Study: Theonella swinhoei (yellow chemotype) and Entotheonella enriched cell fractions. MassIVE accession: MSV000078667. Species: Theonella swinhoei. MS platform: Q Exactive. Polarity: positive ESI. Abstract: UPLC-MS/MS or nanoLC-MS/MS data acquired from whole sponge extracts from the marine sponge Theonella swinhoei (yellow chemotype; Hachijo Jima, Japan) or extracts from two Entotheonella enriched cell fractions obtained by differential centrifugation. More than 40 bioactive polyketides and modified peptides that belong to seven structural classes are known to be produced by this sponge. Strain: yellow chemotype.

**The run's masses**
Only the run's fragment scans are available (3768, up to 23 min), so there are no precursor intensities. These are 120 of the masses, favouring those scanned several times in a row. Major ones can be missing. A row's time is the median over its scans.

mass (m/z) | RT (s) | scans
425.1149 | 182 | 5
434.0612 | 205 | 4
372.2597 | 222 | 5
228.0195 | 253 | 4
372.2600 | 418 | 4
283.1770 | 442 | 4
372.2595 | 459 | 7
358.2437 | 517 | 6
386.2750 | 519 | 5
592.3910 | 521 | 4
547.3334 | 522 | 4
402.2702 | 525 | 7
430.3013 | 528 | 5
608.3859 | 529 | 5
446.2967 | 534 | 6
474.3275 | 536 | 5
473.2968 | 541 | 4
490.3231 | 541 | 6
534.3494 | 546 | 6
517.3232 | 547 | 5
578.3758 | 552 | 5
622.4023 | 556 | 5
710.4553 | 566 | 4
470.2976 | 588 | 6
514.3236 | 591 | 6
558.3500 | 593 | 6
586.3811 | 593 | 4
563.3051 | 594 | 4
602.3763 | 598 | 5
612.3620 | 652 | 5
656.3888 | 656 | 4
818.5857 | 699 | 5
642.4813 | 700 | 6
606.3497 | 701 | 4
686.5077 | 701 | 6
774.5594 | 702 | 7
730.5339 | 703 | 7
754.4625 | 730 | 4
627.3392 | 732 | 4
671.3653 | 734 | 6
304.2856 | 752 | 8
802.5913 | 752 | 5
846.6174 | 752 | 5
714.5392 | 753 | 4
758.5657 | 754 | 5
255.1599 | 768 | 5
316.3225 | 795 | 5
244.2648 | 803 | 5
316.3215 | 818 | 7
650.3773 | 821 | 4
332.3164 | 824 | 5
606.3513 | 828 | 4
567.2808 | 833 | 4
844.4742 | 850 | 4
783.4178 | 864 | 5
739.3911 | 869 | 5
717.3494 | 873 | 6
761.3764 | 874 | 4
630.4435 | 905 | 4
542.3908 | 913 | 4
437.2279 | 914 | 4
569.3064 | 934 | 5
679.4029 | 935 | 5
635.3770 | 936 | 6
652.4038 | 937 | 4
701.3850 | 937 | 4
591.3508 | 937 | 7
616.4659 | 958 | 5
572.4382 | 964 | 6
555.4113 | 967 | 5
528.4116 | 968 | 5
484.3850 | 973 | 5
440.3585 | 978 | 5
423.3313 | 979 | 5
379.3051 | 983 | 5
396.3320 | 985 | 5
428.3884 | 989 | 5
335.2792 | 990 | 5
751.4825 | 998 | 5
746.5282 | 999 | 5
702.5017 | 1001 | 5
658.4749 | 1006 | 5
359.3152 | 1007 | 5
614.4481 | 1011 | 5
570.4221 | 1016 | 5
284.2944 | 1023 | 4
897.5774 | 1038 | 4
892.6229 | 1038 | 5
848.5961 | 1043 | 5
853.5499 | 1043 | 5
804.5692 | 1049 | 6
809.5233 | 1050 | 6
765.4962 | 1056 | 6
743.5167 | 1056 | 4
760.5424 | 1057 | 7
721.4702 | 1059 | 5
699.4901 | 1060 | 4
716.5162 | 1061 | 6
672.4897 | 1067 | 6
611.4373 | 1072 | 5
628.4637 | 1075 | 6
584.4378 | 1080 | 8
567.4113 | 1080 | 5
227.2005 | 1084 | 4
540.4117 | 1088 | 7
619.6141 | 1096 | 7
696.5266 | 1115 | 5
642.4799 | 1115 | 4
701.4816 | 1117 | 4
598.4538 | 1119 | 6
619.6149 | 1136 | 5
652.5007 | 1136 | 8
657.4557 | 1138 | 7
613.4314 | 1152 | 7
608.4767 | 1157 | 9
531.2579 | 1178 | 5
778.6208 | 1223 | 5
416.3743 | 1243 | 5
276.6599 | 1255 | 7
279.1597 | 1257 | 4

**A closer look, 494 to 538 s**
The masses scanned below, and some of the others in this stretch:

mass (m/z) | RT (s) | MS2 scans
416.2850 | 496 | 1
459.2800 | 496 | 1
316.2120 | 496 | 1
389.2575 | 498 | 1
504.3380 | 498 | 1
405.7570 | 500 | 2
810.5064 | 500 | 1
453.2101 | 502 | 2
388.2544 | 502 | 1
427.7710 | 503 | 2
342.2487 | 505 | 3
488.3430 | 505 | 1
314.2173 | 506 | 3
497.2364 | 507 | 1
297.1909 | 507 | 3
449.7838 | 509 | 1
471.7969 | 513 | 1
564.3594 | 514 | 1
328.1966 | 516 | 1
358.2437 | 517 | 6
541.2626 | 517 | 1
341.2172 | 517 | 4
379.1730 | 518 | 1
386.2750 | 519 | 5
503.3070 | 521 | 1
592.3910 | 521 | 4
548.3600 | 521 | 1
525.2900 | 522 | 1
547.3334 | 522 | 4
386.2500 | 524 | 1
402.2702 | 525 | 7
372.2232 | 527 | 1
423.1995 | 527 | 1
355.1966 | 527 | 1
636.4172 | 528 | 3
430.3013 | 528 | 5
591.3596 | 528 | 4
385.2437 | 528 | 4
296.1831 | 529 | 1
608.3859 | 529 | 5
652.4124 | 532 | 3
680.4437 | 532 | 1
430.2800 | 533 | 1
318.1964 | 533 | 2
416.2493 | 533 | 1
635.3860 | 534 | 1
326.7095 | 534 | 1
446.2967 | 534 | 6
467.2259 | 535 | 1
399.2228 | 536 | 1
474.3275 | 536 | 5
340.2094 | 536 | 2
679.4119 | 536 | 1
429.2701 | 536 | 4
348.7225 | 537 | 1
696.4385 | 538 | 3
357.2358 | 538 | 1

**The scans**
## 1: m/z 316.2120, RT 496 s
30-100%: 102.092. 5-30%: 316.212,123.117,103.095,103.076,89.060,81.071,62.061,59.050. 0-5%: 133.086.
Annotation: Assigned product ions: 123.117 C9H15+, 103.076 C5H11O2+, 102.092 C5H12NO+. Likely formula C16H29NO5 ([M+H]+, ion C16H30NO5+).
Ranked candidates for C16H29NO5 [M+H]+: COC(=O)CCC(=O)OCCN1C(C)(C)CC(O)CC1(C)C 0.11; CC1(C)CC(OC(=O)CCCC(=O)O)CC(C)(C)N1CCO (in silico) 0.03; COC(=O)CCC(=O)OC1CC(C)(C)N(CCO)C(C)(C)C1 (in silico) 0.03; none of these 0.83

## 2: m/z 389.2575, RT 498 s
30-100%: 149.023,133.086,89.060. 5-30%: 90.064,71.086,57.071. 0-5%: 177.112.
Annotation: Likely Octaethylene glycol, OCCOCCOCCOCCOCCOCCOCCOCCO (C16H34O9, [M+NH4]+). Likely class: Organooxygen compounds. The selected precursor is its M+1 isotope peak.

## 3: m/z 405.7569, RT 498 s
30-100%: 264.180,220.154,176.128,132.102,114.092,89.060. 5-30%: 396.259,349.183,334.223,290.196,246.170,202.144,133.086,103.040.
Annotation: By mass alone: 114.092 C6H12NO+, 103.040 C4H7O3+, 89.060 C4H9O2+. No formula scored well. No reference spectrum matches.

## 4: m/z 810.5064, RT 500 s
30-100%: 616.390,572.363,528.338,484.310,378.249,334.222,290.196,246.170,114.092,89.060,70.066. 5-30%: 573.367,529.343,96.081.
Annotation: By mass alone: 114.092 C6H12NO+, 96.081 C6H10N+, 89.060 C4H9O2+, 70.066 C4H8N+. No formula scored well. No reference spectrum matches.

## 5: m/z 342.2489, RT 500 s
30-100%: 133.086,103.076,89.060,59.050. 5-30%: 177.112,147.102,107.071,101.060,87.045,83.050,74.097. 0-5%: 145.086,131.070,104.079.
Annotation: Assigned product ions: 103.076 C5H11O2+, 101.060 C5H9O2+, 89.060 C4H9O2+, 59.050 C3H7O+. Ion formula C15H36NO7+; adduct and structure open. Likely class: Organooxygen compounds.

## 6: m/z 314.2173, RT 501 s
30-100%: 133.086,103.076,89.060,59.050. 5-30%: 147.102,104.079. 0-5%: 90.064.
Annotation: Fragment formulas: 147.102 C7H15O3+, 103.076 C5H11O2+, 89.060 C4H9O2+, 59.050 C3H7O+. Likely hexaethylene glycol monomethyl ether, COCCOCCOCCOCCOCCOCCO (C13H28O7, [M+NH4]+). Likely class: Organooxygen compounds.
Ranked candidates for C13H28O7 [M+NH4]+: hexaethylene glycol monomethyl ether, COCCOCCOCCOCCOCCOCCO 0.78; none of these 0.22

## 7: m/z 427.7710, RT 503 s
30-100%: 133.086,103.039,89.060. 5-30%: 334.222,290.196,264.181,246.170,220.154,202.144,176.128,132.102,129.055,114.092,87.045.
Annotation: By mass alone: 103.039 C4H7O3+, 89.060 C4H9O2+, 87.045 C4H7O2+. No formula scored well. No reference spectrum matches.

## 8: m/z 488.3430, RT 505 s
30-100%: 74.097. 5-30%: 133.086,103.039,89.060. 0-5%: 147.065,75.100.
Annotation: By mass alone: 103.039 C4H7O3+, 89.060 C4H9O2+, 74.097 C4H12N+. No formula scored well. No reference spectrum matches.

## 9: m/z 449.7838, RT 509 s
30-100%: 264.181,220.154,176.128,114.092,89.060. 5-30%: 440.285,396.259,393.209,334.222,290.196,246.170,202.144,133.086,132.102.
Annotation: By mass alone: 114.092 C6H12NO+, 89.060 C4H9O2+. No formula scored well. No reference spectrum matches.

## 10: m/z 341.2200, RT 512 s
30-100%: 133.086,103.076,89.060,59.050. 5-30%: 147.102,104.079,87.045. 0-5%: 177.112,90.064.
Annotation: Fragments: 177.112 C8H17O4+, 147.102 C7H15O3+, 103.076 C5H11O2+, 89.060 C4H9O2+, 87.045 C4H7O2+, 59.050 C3H7O+. [M+H]+ of C15H32O8; best candidate, uncertain: COCCOCCOCCOCCOCCOCCOCCO. Likely class: Organooxygen compounds.
Ranked candidates for C15H32O8 [M+H]+: COCCOCCOCCOCCOCCOCCOCCO 0.64; none of these 0.36

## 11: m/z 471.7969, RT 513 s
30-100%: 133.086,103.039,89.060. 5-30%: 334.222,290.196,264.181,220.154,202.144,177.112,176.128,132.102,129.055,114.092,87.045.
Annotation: By mass alone: 114.092 C6H12NO+, 103.039 C4H7O3+, 89.060 C4H9O2+, 87.045 C4H7O2+. No formula scored well. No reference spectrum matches.

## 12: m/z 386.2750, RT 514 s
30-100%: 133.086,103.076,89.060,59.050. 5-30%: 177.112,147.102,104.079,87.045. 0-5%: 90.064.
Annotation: Fragments: 103.076 C5H11O2+, 89.060 C4H9O2+, 59.050 C3H7O+. Likely formula C17H36O8 ([M+NH4]+, ion C17H40NO8+). Likely class: Organooxygen compounds.

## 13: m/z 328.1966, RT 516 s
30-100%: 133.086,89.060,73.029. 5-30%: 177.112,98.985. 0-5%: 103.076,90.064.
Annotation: Fragments: 177.112 C8H17O4+, 89.060 C4H9O2+, 73.029 C3H5O2+. Likely O=COCCOCCOCCOCCOCCOCCO (C13H26O8, [M+NH4]+). Likely class: Carboxylic acids and derivatives.
Ranked candidates for C13H26O8 [M+NH4]+: O=COCCOCCOCCOCCOCCOCCO 0.73; none of these 0.27

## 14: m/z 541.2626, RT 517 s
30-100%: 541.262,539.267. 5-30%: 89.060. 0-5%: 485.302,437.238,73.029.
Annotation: Ion formula C22H46KO12+; adduct and structure open. Another ion of the same compound would help confirm this.

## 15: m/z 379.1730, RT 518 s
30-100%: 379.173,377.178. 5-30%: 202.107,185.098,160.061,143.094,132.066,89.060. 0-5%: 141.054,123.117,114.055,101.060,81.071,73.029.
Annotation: Comes out with scan 10, and together they fit one molecule, C15H32O8, as [M+H]+ there and [M+K]+ here. That would make the ion C15H32KO8+.

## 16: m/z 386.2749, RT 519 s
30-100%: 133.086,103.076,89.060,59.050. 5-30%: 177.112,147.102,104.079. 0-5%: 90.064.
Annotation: Assigned product ions: 103.076 C5H11O2+, 89.060 C4H9O2+, 59.050 C3H7O+. Likely formula C17H36O8 ([M+NH4]+, ion C17H40NO8+). Likely class: Organooxygen compounds.

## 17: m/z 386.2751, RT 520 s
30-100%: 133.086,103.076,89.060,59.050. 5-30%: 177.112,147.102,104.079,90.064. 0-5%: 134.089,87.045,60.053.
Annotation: Assigned product ions: 177.112 C8H17O4+, 147.102 C7H15O3+, 103.076 C5H11O2+, 89.060 C4H9O2+, 87.045 C4H7O2+, 59.050 C3H7O+. Likely formula C17H36O8 ([M+NH4]+, ion C17H40NO8+). Likely class: Organooxygen compounds.

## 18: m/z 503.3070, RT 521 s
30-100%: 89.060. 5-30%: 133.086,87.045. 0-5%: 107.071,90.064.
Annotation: Assigned ions: 107.071 C4H11O3+, 89.060 C4H9O2+, 87.045 C4H7O2+. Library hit: undecaethylene glycol; C22H46O12; [M+H]+; OCCOCCOCCOCCOCCOCCOCCOCCOCCOCCOCCO. Class: Organic oxygen compounds / Organooxygen compounds.

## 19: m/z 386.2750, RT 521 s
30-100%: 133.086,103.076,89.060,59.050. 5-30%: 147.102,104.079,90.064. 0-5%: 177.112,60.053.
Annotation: Likely formula C17H36O8 ([M+NH4]+, ion C17H40NO8+). Likely class: Organooxygen compounds.

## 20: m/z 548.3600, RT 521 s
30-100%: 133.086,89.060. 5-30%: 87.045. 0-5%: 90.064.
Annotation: By mass alone: 89.060 C4H9O2+, 87.045 C4H7O2+. Candidate ion formulas, none certain: C31H50NO7+ 0.73. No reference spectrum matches.

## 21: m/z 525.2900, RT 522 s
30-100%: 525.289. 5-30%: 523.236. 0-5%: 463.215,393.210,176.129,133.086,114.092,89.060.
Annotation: Appears at about the same time as scan 18, and together they fit one molecule, C22H46O12, as [M+H]+ there and [M+Na]+ here. That would make the ion C22H46NaO12+.

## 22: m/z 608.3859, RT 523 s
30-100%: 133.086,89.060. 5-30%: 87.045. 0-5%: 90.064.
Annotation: Peaks explained: 89.060 C4H9O2+, 87.045 C4H7O2+. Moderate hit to HO-PEG13-OH, OCCOCCOCCOCCOCCOCCOCCOCCOCCOCCOCCOCCOCCO; C26H54O14 as [M+NH4]+. The formula is firmer than the structure.

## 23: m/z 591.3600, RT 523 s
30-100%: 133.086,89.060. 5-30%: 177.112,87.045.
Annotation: Comes out with scan 22, and the two masses fit one molecule, C26H54O14, as [M+NH4]+ there and [M+H]+ here. Fragment formulas: 177.112 C8H17O4+, 89.060 C4H9O2+, 87.045 C4H7O2+. C26H54O14, seen as [M+H]+. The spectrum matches HO-PEG13-OH, OCCOCCOCCOCCOCCOCCOCCOCCOCCOCCOCCOCCOCCO (MSI level 2).

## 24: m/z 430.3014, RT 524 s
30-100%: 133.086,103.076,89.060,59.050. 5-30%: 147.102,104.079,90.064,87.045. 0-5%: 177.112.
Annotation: Fragment formulas: 103.076 C5H11O2+, 89.060 C4H9O2+, 59.050 C3H7O+. Likely formula C19H40O9 ([M+NH4]+, ion C19H44NO9+). Likely class: Organooxygen compounds.

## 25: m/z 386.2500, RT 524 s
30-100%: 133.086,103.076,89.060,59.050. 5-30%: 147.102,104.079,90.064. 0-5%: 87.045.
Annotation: By mass alone: 103.076 C5H11O2+, 89.060 C4H9O2+, 59.050 C3H7O+. No formula scored well. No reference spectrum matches.

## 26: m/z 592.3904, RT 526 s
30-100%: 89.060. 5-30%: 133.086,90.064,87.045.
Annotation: Likely formula C26H54O13 ([M+NH4]+, ion C26H58NO13+). Likely class: Organooxygen compounds.
Ranked candidates for C26H54O13 [M+NH4]+: CCOCCOCCOCCOCCOCCOCCOCCOCCOCCOCCOCCOCCO 0.43; OCCOCCOCCOCCOCCOCCCCOCCOCCOCCOCCOCCOCCO 0.05; none of these 0.52

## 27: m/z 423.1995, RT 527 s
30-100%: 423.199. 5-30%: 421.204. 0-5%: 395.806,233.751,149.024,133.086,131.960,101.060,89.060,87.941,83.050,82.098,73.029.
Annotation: Ion formula C17H36KO9+; adduct and structure open. Another ion of the same compound would help confirm this.

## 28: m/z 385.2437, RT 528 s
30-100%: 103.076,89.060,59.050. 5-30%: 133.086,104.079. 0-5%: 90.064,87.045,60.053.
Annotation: Fragment formulas: 103.076 C5H11O2+, 89.060 C4H9O2+, 87.045 C4H7O2+, 59.050 C3H7O+. Likely COCCOCCOCCOCCOCCOCCOCCOCCO (C17H36O9, [M+H]+). Likely class: Organooxygen compounds.
Ranked candidates for C17H36O9 [M+H]+: COCCOCCOCCOCCOCCOCCOCCOCCO 0.71; none of these 0.29

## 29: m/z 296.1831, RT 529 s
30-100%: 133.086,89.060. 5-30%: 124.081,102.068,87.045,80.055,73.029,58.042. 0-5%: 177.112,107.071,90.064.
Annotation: By mass alone: 89.060 C4H9O2+, 87.045 C4H7O2+, 73.029 C3H5O2+. No formula scored well. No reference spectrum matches.

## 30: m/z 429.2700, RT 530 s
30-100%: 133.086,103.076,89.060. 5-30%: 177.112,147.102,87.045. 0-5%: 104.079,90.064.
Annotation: Peaks explained: 177.112 C8H17O4+, 147.102 C7H15O3+, 103.076 C5H11O2+, 89.060 C4H9O2+, 87.045 C4H7O2+. Likely nonaethylene glycol monomethyl ether, COCCOCCOCCOCCOCCOCCOCCOCCOCCO (C19H40O10, [M+H]+). Likely class: Organooxygen compounds.
Ranked candidates for C19H40O10 [M+H]+: nonaethylene glycol monomethyl ether, COCCOCCOCCOCCOCCOCCOCCOCCOCCO 0.76; none of these 0.24

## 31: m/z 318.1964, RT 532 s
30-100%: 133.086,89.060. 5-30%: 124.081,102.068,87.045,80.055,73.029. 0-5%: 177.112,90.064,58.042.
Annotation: By mass alone: 89.060 C4H9O2+, 87.045 C4H7O2+, 73.029 C3H5O2+. No formula scored well. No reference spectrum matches.

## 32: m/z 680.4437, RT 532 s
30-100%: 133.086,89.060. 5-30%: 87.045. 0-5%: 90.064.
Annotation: Peaks explained: 89.060 C4H9O2+, 87.045 C4H7O2+. Likely formula C30H62O15 ([M+NH4]+, ion C30H66NO15+). Likely class: Organooxygen compounds.
Ranked candidates for C30H62O15 [M+NH4]+: CCOCCOCCOCCOCCOCCOCCOCCOCCOCCOCCOCCOCCOCCOCCO 0.43; OCCOCCOCCOCCOCCOCCOCCCCOCCOCCOCCOCCOCCOCCOCCO 0.17; none of these 0.40

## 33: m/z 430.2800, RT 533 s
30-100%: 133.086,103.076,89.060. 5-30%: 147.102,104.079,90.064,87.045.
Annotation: Candidate ion formulas, none certain: C22H40NO7+ 0.76. If C22H40NO7+: fragment formulas: 147.102 C7H15O3+, 103.076 C5H11O2+, 89.060 C4H9O2+, 87.045 C4H7O2+. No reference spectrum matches.

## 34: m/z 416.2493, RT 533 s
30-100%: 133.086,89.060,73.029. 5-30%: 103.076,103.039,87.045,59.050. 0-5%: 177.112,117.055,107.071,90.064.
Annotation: Fragment formulas: 103.076 C5H11O2+, 89.060 C4H9O2+, 73.029 C3H5O2+, 59.050 C3H7O+. Likely formula C17H34O10 ([M+NH4]+, ion C17H38NO10+). Likely class: Carboxylic acids and derivatives.
Ranked candidates for C17H34O10 [M+NH4]+: O=COCCOCCOCCOCCOCCOCCOCCOCCO (in silico) 0.21; none of these 0.79

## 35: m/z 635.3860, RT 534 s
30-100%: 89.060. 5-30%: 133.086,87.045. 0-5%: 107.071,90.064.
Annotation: Assigned product ions: 107.071 C4H11O3+, 89.060 C4H9O2+, 87.045 C4H7O2+. Likely HO-PEG14-OH, OCCOCCOCCOCCOCCOCCOCCOCCOCCOCCOCCOCCOCCOCCO (C28H58O15, [M+H]+). Likely class: Organooxygen compounds.
Ranked candidates for C28H58O15 [M+H]+: HO-PEG14-OH, OCCOCCOCCOCCOCCOCCOCCOCCOCCOCCOCCOCCOCCOCCO 0.83; none of these 0.17

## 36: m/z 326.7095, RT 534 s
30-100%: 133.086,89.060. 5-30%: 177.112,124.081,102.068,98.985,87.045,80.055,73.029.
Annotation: By mass alone: 89.060 C4H9O2+, 87.045 C4H7O2+, 73.029 C3H5O2+. No formula scored well. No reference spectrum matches.

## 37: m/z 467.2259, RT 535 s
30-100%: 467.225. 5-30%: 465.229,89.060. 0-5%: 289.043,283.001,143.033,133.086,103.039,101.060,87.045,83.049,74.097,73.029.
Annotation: Comes out with scan 30, and together they fit one molecule, C19H40O10, as [M+H]+ there and [M+K]+ here. The ion is then C19H40KO10+.

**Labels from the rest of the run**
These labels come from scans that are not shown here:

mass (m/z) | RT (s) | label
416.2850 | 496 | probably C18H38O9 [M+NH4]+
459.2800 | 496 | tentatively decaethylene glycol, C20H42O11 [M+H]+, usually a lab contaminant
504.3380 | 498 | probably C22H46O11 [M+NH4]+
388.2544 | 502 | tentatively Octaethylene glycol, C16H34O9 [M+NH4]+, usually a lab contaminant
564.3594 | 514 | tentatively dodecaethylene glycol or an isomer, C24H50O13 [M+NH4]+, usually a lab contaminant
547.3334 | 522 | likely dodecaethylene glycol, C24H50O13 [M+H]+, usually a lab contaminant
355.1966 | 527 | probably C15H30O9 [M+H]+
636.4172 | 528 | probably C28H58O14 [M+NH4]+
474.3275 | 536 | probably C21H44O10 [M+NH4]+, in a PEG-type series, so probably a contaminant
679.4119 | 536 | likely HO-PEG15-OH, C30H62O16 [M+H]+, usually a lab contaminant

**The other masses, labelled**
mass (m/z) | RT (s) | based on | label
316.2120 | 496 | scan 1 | probably C16H29NO5 [M+H]+
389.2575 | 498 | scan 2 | perhaps an isotope peak of C16H38NO9+
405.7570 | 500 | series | likely a PEG-type polymer or detergent, one of a series with steps of C2H4O
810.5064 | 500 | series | likely a PEG-type polymer or detergent, one of a series with steps of C2H4O
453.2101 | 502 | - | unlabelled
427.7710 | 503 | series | likely a PEG-type polymer or detergent, one of a series with steps of C2H4O
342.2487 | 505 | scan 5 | C15H36NO7+, in a PEG-type series, so probably a contaminant
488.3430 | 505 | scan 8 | unlabelled
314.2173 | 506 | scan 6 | likely hexaethylene glycol monomethyl ether, C13H28O7 [M+NH4]+, usually a lab contaminant
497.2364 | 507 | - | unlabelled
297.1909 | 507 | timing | probably [M+H]+ of the molecule that gives 314.2173 (likely hexaethylene glycol monomethyl ether), usually a lab contaminant
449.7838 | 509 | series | likely a PEG-type polymer or detergent, one of a series with steps of C2H4O
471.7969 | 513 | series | likely a PEG-type polymer or detergent, one of a series with steps of C2H4O
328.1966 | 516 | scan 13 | likely O=COCCOCCOCCOCCOCCOCCO, C13H26O8 [M+NH4]+, usually a lab contaminant
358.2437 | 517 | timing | probably [M+NH4]+ of the molecule that gives 341.2172 (tentatively COCCOCCOCCOCCOCCOCCOCCO), usually a lab contaminant
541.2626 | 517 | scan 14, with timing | probably [M+K]+ of the molecule that gives 503.3070 (putatively undecaethylene glycol), usually a lab contaminant
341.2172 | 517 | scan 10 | tentatively COCCOCCOCCOCCOCCOCCOCCO, C15H32O8 [M+H]+, usually a lab contaminant
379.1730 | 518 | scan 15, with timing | probably [M+K]+ of the molecule that gives 341.2172 (tentatively COCCOCCOCCOCCOCCOCCOCCO), usually a lab contaminant
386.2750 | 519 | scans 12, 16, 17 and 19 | probably C17H36O8 [M+NH4]+, in a PEG-type series, so probably a contaminant
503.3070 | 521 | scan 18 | putatively undecaethylene glycol, C22H46O12 [M+H]+, usually a lab contaminant
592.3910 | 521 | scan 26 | probably C26H54O13 [M+NH4]+
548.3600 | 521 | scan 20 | unlabelled
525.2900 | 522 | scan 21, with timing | probably [M+Na]+ of the molecule that gives 503.3070 (putatively undecaethylene glycol), usually a lab contaminant
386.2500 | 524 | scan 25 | unlabelled
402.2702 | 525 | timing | probably [M+NH4]+ of the molecule that gives 385.2437 (likely COCCOCCOCCOCCOCCOCCOCCOCCO), usually a lab contaminant
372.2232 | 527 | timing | probably [M+NH4]+ of the molecule that gives 355.1966 (C15H30O9)
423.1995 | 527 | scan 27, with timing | probably [M+K]+ of the molecule that gives 385.2437 (likely COCCOCCOCCOCCOCCOCCOCCOCCO), usually a lab contaminant
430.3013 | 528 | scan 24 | probably C19H40O9 [M+NH4]+, in a PEG-type series, so probably a contaminant
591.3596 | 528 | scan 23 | putatively HO-PEG13-OH, C26H54O14 [M+H]+, usually a lab contaminant
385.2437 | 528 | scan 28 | likely COCCOCCOCCOCCOCCOCCOCCOCCO, C17H36O9 [M+H]+, usually a lab contaminant
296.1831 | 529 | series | likely a PEG-type polymer or detergent, one of a series with steps of C2H4O
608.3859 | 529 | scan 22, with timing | probably [M+NH4]+ of the molecule that gives 591.3596 (putatively HO-PEG13-OH), usually a lab contaminant
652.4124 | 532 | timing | probably [M+NH4]+ of the molecule that gives 635.3860 (likely HO-PEG14-OH), usually a lab contaminant
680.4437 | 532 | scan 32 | probably C30H62O15 [M+NH4]+
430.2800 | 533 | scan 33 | unlabelled
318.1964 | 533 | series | likely a PEG-type polymer or detergent, one of a series with steps of C2H4O
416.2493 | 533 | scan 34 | probably C17H34O10 [M+NH4]+
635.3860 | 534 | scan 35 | likely HO-PEG14-OH, C28H58O15 [M+H]+, usually a lab contaminant
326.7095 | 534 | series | likely a PEG-type polymer or detergent, one of a series with steps of C2H4O
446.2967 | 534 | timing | probably [M+NH4]+ of the molecule that gives 429.2701 (likely nonaethylene glycol monomethyl ether), usually a lab contaminant
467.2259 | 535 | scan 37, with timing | probably [M+K]+ of the molecule that gives 429.2701 (likely nonaethylene glycol monomethyl ether), usually a lab contaminant
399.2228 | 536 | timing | probably [M+H]+ of the molecule that gives 416.2493 (C17H34O10)
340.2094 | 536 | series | likely a PEG-type polymer or detergent, one of a series with steps of C2H4O
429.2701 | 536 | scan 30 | likely nonaethylene glycol monomethyl ether, C19H40O10 [M+H]+, usually a lab contaminant
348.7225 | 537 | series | likely a PEG-type polymer or detergent, one of a series with steps of C2H4O
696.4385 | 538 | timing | probably [M+NH4]+ of the molecule that gives 679.4119 (likely HO-PEG15-OH), usually a lab contaminant
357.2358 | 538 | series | likely a PEG-type polymer or detergent, one of a series with steps of C2H4O

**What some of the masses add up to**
- At 506 s, 2 masses probably come from one molecule, likely hexaethylene glycol monomethyl ether (C13H28O7), usually a lab contaminant: 314.2173 [M+NH4]+ and 297.1909 [M+H]+.
- At 517 s, 3 masses probably come from one molecule, tentatively COCCOCCOCCOCCOCCOCCOCCO (C15H32O8), usually a lab contaminant: 341.2172 [M+H]+, 358.2437 [M+NH4]+ and 379.1730 [M+K]+.
- At 521 s, 3 masses probably come from one molecule, putatively undecaethylene glycol (C22H46O12), usually a lab contaminant: 503.3070 [M+H]+, 525.2900 [M+Na]+ and 541.2626 [M+K]+.
- At 527 s, 2 masses probably come from one molecule, C15H30O9: 355.1966 [M+H]+ and 372.2232 [M+NH4]+.
- At 528 s, 2 masses probably come from one molecule, putatively HO-PEG13-OH (C26H54O14), usually a lab contaminant: 591.3596 [M+H]+ and 608.3859 [M+NH4]+.
- At 528 s, 3 masses probably come from one molecule, likely COCCOCCOCCOCCOCCOCCOCCOCCO (C17H36O9), usually a lab contaminant: 385.2437 [M+H]+, 402.2702 [M+NH4]+ and 423.1995 [M+K]+.
- At 533 s, 2 masses probably come from one molecule, C17H34O10: 416.2493 [M+NH4]+ and 399.2228 [M+H]+.
- At 534 s, 2 masses probably come from one molecule, likely HO-PEG14-OH (C28H58O15), usually a lab contaminant: 635.3860 [M+H]+ and 652.4124 [M+NH4]+.
- At 536 s, 2 masses probably come from one molecule, likely HO-PEG15-OH (C30H62O16), usually a lab contaminant: 679.4119 [M+H]+ and 696.4385 [M+NH4]+.
- At 536 s, 3 masses probably come from one molecule, likely nonaethylene glycol monomethyl ether (C19H40O10), usually a lab contaminant: 429.2701 [M+H]+, 446.2967 [M+NH4]+ and 467.2259 [M+K]+.